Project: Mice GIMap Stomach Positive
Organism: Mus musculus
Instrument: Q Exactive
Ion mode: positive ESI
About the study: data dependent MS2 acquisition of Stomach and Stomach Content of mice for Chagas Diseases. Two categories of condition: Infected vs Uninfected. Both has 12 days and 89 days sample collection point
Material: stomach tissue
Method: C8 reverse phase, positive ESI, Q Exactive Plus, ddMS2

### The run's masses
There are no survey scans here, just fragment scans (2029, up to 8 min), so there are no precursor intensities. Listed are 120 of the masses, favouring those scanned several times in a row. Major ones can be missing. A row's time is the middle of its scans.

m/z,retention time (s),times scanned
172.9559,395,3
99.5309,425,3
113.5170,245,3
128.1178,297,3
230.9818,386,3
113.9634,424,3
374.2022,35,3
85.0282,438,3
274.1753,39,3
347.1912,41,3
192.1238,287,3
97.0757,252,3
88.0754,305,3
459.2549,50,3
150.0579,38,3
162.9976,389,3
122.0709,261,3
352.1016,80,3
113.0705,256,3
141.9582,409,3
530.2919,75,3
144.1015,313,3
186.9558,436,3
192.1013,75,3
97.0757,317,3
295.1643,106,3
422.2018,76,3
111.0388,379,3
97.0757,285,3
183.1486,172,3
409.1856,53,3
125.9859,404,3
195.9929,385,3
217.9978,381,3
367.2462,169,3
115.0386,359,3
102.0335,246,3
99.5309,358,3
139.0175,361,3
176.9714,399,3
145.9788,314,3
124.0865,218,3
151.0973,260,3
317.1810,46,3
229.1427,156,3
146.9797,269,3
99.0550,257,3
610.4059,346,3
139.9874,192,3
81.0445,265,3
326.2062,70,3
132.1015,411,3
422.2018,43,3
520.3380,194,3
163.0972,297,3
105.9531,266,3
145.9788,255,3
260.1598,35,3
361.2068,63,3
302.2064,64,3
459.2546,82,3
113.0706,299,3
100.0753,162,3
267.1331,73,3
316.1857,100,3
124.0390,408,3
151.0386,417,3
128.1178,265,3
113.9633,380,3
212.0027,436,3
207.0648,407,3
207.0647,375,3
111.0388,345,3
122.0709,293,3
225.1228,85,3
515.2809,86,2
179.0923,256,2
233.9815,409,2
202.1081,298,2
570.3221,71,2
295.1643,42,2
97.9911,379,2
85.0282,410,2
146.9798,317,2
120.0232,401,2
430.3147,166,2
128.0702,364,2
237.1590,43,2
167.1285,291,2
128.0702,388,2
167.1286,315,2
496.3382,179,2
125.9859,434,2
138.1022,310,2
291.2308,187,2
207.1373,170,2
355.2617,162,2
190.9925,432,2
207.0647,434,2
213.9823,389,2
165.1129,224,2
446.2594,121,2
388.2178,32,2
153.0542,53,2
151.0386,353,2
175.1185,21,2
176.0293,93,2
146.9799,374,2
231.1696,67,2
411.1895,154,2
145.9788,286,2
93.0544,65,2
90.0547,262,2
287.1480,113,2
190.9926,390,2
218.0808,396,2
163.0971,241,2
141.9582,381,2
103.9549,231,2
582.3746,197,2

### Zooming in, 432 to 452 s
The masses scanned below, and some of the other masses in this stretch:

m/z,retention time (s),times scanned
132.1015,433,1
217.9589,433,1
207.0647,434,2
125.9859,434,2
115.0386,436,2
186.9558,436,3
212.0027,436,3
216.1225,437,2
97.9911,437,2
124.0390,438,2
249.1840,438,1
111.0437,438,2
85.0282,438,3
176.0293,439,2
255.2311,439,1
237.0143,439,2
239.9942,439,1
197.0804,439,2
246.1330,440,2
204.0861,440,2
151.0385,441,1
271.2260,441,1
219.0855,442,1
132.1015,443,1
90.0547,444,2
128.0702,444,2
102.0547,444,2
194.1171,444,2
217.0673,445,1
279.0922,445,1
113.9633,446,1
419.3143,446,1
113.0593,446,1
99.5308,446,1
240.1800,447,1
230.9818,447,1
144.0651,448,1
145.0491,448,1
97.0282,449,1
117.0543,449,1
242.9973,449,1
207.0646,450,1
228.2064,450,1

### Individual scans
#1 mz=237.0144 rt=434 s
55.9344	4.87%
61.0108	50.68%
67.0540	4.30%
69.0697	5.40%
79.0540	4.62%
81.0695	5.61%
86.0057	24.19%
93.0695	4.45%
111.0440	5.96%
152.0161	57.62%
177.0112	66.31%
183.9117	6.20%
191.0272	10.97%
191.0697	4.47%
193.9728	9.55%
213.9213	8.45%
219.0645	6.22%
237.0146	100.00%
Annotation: Ion C10H9N2OS2+, likely [M+H]+ of C10H8N2OS2; structure open. Likely class: Benzothiazoles.
Chance of each structure for C10H8N2OS2 [M+H]+: 2-(4,5-dihydro-1,3-thiazol-2-yl)-1,3-benzothiazol-6-ol, Oc1ccc2nc(C3=NCCS3)sc2c1: 23%; 2-(4,5-dihydro-1,3-thiazol-2-yl)-1,2-benzothiazol-3-one, O=c1c2ccccc2sn1C1=NCCS1: 13%; none of these: 64%
Fragment ions: 237.0146 = C10H9N2OS2+ precursor; 191.0272 = C9H7N2OS+ (CH2S lost); 177.0112 = C8H5N2OS+ (C2H4S lost); 152.0161 = C7H6NOS+ (C3H3NS lost); 86.0057 = C3H4NS+ (C7H5NOS lost); 79.0540 = C6H7+ (C4H2N2OS2 lost); 61.0108 = C2H5S+ (C8H4N2OS lost)

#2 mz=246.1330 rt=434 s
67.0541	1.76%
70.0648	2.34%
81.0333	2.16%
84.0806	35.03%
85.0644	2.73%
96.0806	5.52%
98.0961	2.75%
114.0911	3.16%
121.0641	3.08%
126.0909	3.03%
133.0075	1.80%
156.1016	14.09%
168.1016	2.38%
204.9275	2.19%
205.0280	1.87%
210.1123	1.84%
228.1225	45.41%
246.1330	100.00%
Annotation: Ion formula C11H20NO5+; adduct and structure open.
Fragment ions: 246.1330 = C11H20NO5+ precursor; 228.1225 = C11H18NO4+ (H2O lost); 210.1123 = C11H16NO3+ (2 H2O lost); 168.1016 = C9H14NO2+ (C2H6O3 lost); 156.1016 = C8H14NO2+ (C3H6O3 lost); 126.0909 = C7H12NO+ (C4H8O4 lost); 121.0641 = C8H9O+; 114.0911 = C6H12NO+ (C5H8O4 lost); 98.0961 = C6H12N+ (C5H8O5 lost); 96.0806 = C6H10N+ (C5H10O5 lost); 85.0644 = C5H9O+ (C6H11NO4 lost); 84.0806 = C5H10N+ (C6H10O5 lost); 81.0333 = C5H5O+ (C6H15NO4 lost); 70.0648 = C4H8N+ (C7H12O5 lost)

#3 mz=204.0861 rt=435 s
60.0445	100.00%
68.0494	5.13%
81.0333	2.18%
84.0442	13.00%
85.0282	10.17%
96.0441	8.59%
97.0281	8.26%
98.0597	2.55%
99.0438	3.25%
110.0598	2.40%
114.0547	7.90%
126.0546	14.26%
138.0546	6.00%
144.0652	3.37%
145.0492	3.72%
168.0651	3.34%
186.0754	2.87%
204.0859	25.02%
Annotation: Ion formula C8H14NO5+; adduct and structure open.
Chance of each structure: N-Acetyl-glucopyranosylamine, CC(=O)NC1OC(CO)C(O)C(O)C1O as [M+H-H2O]+: 8%; CC1=NC2C(O1)OC(CO)C(O)C2O as [M+H]+: 3%; CC(=O)NC1C2OCC(O2)C(O)C1O as [M+H]+: 3%; none of these: 86%
Fragment ions: 204.0859 = C8H14NO5+ precursor; 138.0546 = C7H8NO2+; 126.0546 = C6H8NO2+ (C2H6O3 lost); 114.0547 = C5H8NO2+ (C3H6O3 lost); 97.0281 = C5H5O2+ (C3H9NO3 lost); 96.0441 = C5H6NO+ (C3H8O4 lost); 85.0282 = C4H5O2+ (C4H9NO3 lost); 84.0442 = C4H6NO+ (C4H8O4 lost); 68.0494 = C4H6N+ (C4H8O5 lost); 60.0445 = C2H6NO+ (C6H8O4 lost)

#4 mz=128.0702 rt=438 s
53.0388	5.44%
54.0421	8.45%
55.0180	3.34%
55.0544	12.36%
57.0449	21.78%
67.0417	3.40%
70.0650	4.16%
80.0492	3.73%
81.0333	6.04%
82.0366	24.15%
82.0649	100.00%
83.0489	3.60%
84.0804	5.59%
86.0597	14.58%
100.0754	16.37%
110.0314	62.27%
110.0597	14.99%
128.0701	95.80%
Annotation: Ion formula C6H10NO2+; adduct and structure open.
Fragment ions: 128.0701 = C6H10NO2+ precursor; 110.0597 = C6H8NO+ (H2O lost); 100.0754 = C5H10NO+ (CO lost); 86.0597 = C4H8NO+ (C2H2O lost); 84.0804 = C5H10N+ (CO2 lost); 82.0649 = C5H8N+ (CH2O2 lost); 81.0333 = C5H5O+ (CH5NO lost); 70.0650 = C4H8N+ (C2H2O2 lost); 55.0544 = C4H7+ (C2H3NO2 lost); 53.0388 = C4H5+ (C2H5NO2 lost)

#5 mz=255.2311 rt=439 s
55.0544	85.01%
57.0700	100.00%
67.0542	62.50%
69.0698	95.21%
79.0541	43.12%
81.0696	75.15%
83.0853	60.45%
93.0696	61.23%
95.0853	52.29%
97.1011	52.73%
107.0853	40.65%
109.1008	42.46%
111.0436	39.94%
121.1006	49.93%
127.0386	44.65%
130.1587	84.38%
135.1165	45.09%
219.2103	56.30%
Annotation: Ion formula C16H31O2+; adduct and structure open. Likely class: Fatty Acyls.
Fragment ions: 219.2103 = C16H27+ (2 H2O lost); 135.1165 = C10H15+; 121.1006 = C9H13+; 109.1008 = C8H13+ (C8H18O2 lost); 107.0853 = C8H11+; 97.1011 = C7H13+ (C9H18O2 lost); 95.0853 = C7H11+ (C9H20O2 lost); 93.0696 = C7H9+; 83.0853 = C6H11+ (C10H20O2 lost); 81.0696 = C6H9+ (C10H22O2 lost); 79.0541 = C6H7+; 69.0698 = C5H9+ (C11H22O2 lost); 67.0542 = C5H7+ (C11H24O2 lost); 57.0700 = C4H9+ (C12H22O2 lost); 55.0544 = C4H7+

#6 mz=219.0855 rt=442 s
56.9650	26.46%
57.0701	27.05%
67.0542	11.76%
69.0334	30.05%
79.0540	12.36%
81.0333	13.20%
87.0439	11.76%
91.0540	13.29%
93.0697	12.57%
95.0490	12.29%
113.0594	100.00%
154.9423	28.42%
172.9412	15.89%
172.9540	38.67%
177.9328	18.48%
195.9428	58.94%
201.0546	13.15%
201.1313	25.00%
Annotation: Tentative composition C9H15O6+.

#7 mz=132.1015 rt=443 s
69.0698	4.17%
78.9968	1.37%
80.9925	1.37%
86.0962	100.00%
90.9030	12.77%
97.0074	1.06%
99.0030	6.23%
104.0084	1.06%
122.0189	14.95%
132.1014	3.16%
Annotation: Ion C6H14NO2+, likely [M+H]+ of C6H13NO2; structure open. Likely class: Carboxylic acids and derivatives.
Chance of each structure for C6H13NO2 [M+H]+: Leucine, CC(C)CC(N)C(=O)O: 15%; Isoleucine, CCC(C)C(N)C(=O)O: 13%; Norleucine, CCCCC(N)C(=O)O: 3%; none of these: 69%
Fragment ions: 132.1014 = C6H14NO2+ precursor; 86.0962 = C5H12N+ (CH2O2 lost); 69.0698 = C5H9+ (CH5NO2 lost)

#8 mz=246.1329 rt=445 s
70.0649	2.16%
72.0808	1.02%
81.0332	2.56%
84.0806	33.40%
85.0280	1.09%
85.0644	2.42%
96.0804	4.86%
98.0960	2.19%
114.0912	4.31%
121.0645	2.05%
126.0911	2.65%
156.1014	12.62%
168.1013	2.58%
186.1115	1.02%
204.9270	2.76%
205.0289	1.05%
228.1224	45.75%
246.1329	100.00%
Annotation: Ion formula C11H20NO5+; adduct and structure open.
Fragment ions: 246.1329 = C11H20NO5+ precursor; 228.1224 = C11H18NO4+ (H2O lost); 168.1013 = C9H14NO2+ (C2H6O3 lost); 156.1014 = C8H14NO2+ (C3H6O3 lost); 126.0911 = C7H12NO+ (C4H8O4 lost); 121.0645 = C8H9O+; 114.0912 = C6H12NO+ (C5H8O4 lost); 98.0960 = C6H12N+ (C5H8O5 lost); 96.0804 = C6H10N+ (C5H10O5 lost); 85.0644 = C5H9O+ (C6H11NO4 lost); 84.0806 = C5H10N+ (C6H10O5 lost); 81.0332 = C5H5O+ (C6H15NO4 lost); 70.0649 = C4H8N+ (C7H12O5 lost)

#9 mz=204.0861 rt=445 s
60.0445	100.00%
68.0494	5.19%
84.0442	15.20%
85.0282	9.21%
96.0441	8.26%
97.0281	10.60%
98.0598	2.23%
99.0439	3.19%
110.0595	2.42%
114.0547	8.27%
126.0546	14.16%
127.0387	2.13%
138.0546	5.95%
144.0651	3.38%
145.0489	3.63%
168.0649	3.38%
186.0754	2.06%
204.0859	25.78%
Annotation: Ion formula C8H14NO5+; adduct and structure open. Likely class: Organooxygen compounds.
Fragment ions: 204.0859 = C8H14NO5+ precursor; 138.0546 = C7H8NO2+; 126.0546 = C6H8NO2+ (C2H6O3 lost); 114.0547 = C5H8NO2+ (C3H6O3 lost); 97.0281 = C5H5O2+ (C3H9NO3 lost); 96.0441 = C5H6NO+ (C3H8O4 lost); 85.0282 = C4H5O2+ (C4H9NO3 lost); 84.0442 = C4H6NO+ (C4H8O4 lost); 68.0494 = C4H6N+ (C4H8O5 lost); 60.0445 = C2H6NO+ (C6H8O4 lost)

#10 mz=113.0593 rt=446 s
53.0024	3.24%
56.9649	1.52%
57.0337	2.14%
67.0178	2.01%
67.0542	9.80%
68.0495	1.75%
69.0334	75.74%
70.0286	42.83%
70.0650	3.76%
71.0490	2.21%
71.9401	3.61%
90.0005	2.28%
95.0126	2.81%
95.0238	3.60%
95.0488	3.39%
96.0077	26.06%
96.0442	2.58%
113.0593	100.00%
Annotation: Ion formula C6H9O2+; adduct and structure open. Likely class: Carboxylic acids and derivatives.
Chance of each structure for C6H10O3 [M+H-H2O]+: (Hydroxyethyl)methacrylate, C=C(C)C(=O)OCCO: 49%; none of these: 51%
Fragment ions: 113.0593 = C6H9O2+ precursor; 95.0488 = C6H7O+ (H2O lost); 69.0334 = C4H5O+ (C2H4O lost); 67.0542 = C5H7+ (CH2O2 lost); 53.0024 = C3HO+ (C3H8O lost)

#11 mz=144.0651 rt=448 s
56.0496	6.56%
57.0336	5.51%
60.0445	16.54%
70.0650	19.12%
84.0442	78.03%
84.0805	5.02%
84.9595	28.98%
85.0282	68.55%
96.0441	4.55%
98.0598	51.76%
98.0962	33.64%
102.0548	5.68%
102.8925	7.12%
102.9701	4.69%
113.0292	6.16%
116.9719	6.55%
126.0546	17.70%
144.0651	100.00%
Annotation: Ion formula C6H10NO3+; adduct and structure open.
Fragment ions: 144.0651 = C6H10NO3+ precursor; 126.0546 = C6H8NO2+ (H2O lost); 102.0548 = C4H8NO2+ (C2H2O lost); 98.0598 = C5H8NO+ (CH2O2 lost); 96.0441 = C5H6NO+ (CH4O2 lost); 85.0282 = C4H5O2+ (C2H5NO lost); 84.0442 = C4H6NO+ (C2H4O2 lost); 70.0650 = C4H8N+ (C2H2O3 lost); 60.0445 = C2H6NO+ (C4H4O2 lost); 57.0336 = C3H5O+ (C3H5NO2 lost); 56.0496 = C3H6N+ (C3H4O3 lost)

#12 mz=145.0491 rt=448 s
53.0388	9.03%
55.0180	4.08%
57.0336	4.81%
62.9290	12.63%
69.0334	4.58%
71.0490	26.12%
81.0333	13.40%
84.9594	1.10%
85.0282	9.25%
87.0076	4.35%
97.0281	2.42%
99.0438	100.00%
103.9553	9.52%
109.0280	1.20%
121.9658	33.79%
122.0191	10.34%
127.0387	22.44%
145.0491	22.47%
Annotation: Ion formula C6H9O4+; adduct and structure open. May be an in-source fragment.
Fragment ions: 145.0491 = C6H9O4+ precursor; 127.0387 = C6H7O3+ (H2O lost); 99.0438 = C5H7O2+ (CH2O2 lost); 87.0076 = C3H3O3+ (C3H6O lost); 85.0282 = C4H5O2+ (C2H4O2 lost); 81.0333 = C5H5O+ (CH2O2 + H2O lost); 71.0490 = C4H7O+ (C2H2O3 lost); 69.0334 = C4H5O+ (C2H4O3 lost); 57.0336 = C3H5O+ (C3H4O3 lost); 55.0180 = C3H3O+ (C3H6O3 lost); 53.0388 = C4H5+ (C2H4O4 lost)

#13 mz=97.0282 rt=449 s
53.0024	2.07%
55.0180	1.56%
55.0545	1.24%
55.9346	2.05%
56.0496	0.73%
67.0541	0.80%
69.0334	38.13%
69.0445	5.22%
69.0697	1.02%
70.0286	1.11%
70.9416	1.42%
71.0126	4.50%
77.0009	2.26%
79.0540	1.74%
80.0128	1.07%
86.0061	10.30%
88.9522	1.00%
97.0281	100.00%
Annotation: Ion formula C5H5O2+; adduct and structure open. May be an in-source fragment.
Fragment ions: 97.0281 = C5H5O2+ precursor; 71.0126 = C3H3O2+ (C2H2 lost); 69.0334 = C4H5O+ (CO lost); 55.0180 = C3H3O+ (C2H2O lost); 53.0024 = C3HO+ (C2H4O lost)

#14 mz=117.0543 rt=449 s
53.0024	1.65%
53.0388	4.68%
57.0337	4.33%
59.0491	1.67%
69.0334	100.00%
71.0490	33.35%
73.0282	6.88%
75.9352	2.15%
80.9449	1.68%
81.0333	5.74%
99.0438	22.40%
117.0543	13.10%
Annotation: Ion formula C5H9O3+; adduct and structure open.
Fragment ions: 117.0543 = C5H9O3+ precursor; 99.0438 = C5H7O2+ (H2O lost); 81.0333 = C5H5O+ (2 H2O lost); 73.0282 = C3H5O2+ (C2H4O lost); 71.0490 = C4H7O+ (CH2O2 lost); 69.0334 = C4H5O+ (CH4O2 lost); 57.0337 = C3H5O+ (C2H4O2 lost); 53.0388 = C4H5+ (CH2O2 + H2O lost)

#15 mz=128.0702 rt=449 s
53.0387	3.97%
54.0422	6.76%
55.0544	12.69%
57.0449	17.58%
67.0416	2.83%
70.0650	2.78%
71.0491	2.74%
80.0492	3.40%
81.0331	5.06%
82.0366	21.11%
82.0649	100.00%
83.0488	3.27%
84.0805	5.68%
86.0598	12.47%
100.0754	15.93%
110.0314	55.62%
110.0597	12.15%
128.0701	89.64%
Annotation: Ion formula C6H10NO2+; adduct and structure open.
Fragment ions: 128.0701 = C6H10NO2+ precursor; 110.0597 = C6H8NO+ (H2O lost); 100.0754 = C5H10NO+ (CO lost); 86.0598 = C4H8NO+ (C2H2O lost); 84.0805 = C5H10N+ (CO2 lost); 82.0649 = C5H8N+ (CH2O2 lost); 81.0331 = C5H5O+ (CH5NO lost); 55.0544 = C4H7+ (C2H3NO2 lost)

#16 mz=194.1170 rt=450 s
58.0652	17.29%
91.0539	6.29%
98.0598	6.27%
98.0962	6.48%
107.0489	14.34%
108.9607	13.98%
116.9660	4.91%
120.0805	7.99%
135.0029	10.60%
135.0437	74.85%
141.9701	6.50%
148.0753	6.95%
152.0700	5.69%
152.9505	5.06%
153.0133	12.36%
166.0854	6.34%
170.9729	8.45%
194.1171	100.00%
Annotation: Ion formula C11H16NO2+; adduct and structure open.
Fragment ions: 194.1171 = C11H16NO2+ precursor; 166.0854 = C9H12NO2+ (C2H4 lost); 152.0700 = C8H10NO2+ (C3H6 lost); 148.0753 = C9H10NO+ (C2H6O lost); 135.0437 = C8H7O2+ (C3H9N lost); 120.0805 = C8H10N+ (C3H6O2 lost); 107.0489 = C7H7O+ (C4H9NO lost); 98.0962 = C6H12N+ (C5H4O2 lost); 98.0598 = C5H8NO+ (C6H8O lost); 91.0539 = C7H7+ (C4H9NO2 lost); 58.0652 = C3H8N+ (C8H8O2 lost)

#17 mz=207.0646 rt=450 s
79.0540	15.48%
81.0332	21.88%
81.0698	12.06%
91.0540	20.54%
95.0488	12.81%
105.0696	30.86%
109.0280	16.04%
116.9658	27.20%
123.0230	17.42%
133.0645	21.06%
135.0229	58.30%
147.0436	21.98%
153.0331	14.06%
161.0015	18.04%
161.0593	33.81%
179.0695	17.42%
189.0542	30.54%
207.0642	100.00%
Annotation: Ion formula C11H11O4+; adduct and structure open.
Fragment ions: 207.0642 = C11H11O4+ precursor; 189.0542 = C11H9O3+ (H2O lost); 179.0695 = C10H11O3+ (CO lost); 161.0593 = C10H9O2+ (CH2O2 lost); 147.0436 = C9H7O2+ (C2H4O2 lost); 133.0645 = C9H9O+ (C2H2O3 lost); 109.0280 = C6H5O2+ (C5H6O2 lost); 105.0696 = C8H9+ (C3H2O4 lost); 95.0488 = C6H7O+ (C5H4O3 lost); 91.0540 = C7H7+ (C4H4O4 lost); 81.0332 = C5H5O+ (C6H6O3 lost); 79.0540 = C6H7+ (C5H4O4 lost)

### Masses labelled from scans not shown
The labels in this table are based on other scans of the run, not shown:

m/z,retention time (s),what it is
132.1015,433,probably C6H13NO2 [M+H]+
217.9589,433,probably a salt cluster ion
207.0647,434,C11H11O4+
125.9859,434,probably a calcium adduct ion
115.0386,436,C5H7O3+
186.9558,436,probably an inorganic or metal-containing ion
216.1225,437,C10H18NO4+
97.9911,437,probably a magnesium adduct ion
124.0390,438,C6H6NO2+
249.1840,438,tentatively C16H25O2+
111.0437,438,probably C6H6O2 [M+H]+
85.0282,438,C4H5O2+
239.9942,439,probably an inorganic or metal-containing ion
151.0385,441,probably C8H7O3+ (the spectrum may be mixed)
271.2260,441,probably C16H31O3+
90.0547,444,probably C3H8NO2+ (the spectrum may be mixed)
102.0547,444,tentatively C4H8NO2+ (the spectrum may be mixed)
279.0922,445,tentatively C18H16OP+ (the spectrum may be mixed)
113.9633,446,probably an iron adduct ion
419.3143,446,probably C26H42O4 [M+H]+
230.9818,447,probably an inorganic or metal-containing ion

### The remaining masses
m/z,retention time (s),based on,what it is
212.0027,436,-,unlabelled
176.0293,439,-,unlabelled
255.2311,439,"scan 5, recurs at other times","C16H31O2+ (perhaps background, or a peak's tail)"
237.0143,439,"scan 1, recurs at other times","probably C10H8N2OS2 [M+H]+ (perhaps background, or a peak's tail)"
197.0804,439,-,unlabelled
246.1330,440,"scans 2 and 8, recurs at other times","C11H20NO5+ (perhaps background, or a peak's tail)"
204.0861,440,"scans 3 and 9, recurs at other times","C8H14NO5+ (perhaps background, or a peak's tail)"
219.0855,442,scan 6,tentatively C9H15O6+
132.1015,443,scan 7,probably C6H13NO2 [M+H]+
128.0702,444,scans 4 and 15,C6H10NO2+
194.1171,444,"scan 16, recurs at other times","C11H16NO2+ (perhaps background, or a peak's tail)"
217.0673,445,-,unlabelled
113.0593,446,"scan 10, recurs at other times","C6H9O2+ (perhaps background, or a peak's tail)"
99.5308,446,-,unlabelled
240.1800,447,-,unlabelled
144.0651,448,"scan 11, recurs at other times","C6H10NO3+ (perhaps background, or a peak's tail)"
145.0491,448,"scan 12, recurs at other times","C6H9O4+ (perhaps background, or a peak's tail)"
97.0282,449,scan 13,C5H5O2+
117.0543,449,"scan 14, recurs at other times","C5H9O3+ (perhaps background, or a peak's tail)"
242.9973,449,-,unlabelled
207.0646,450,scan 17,C11H11O4+
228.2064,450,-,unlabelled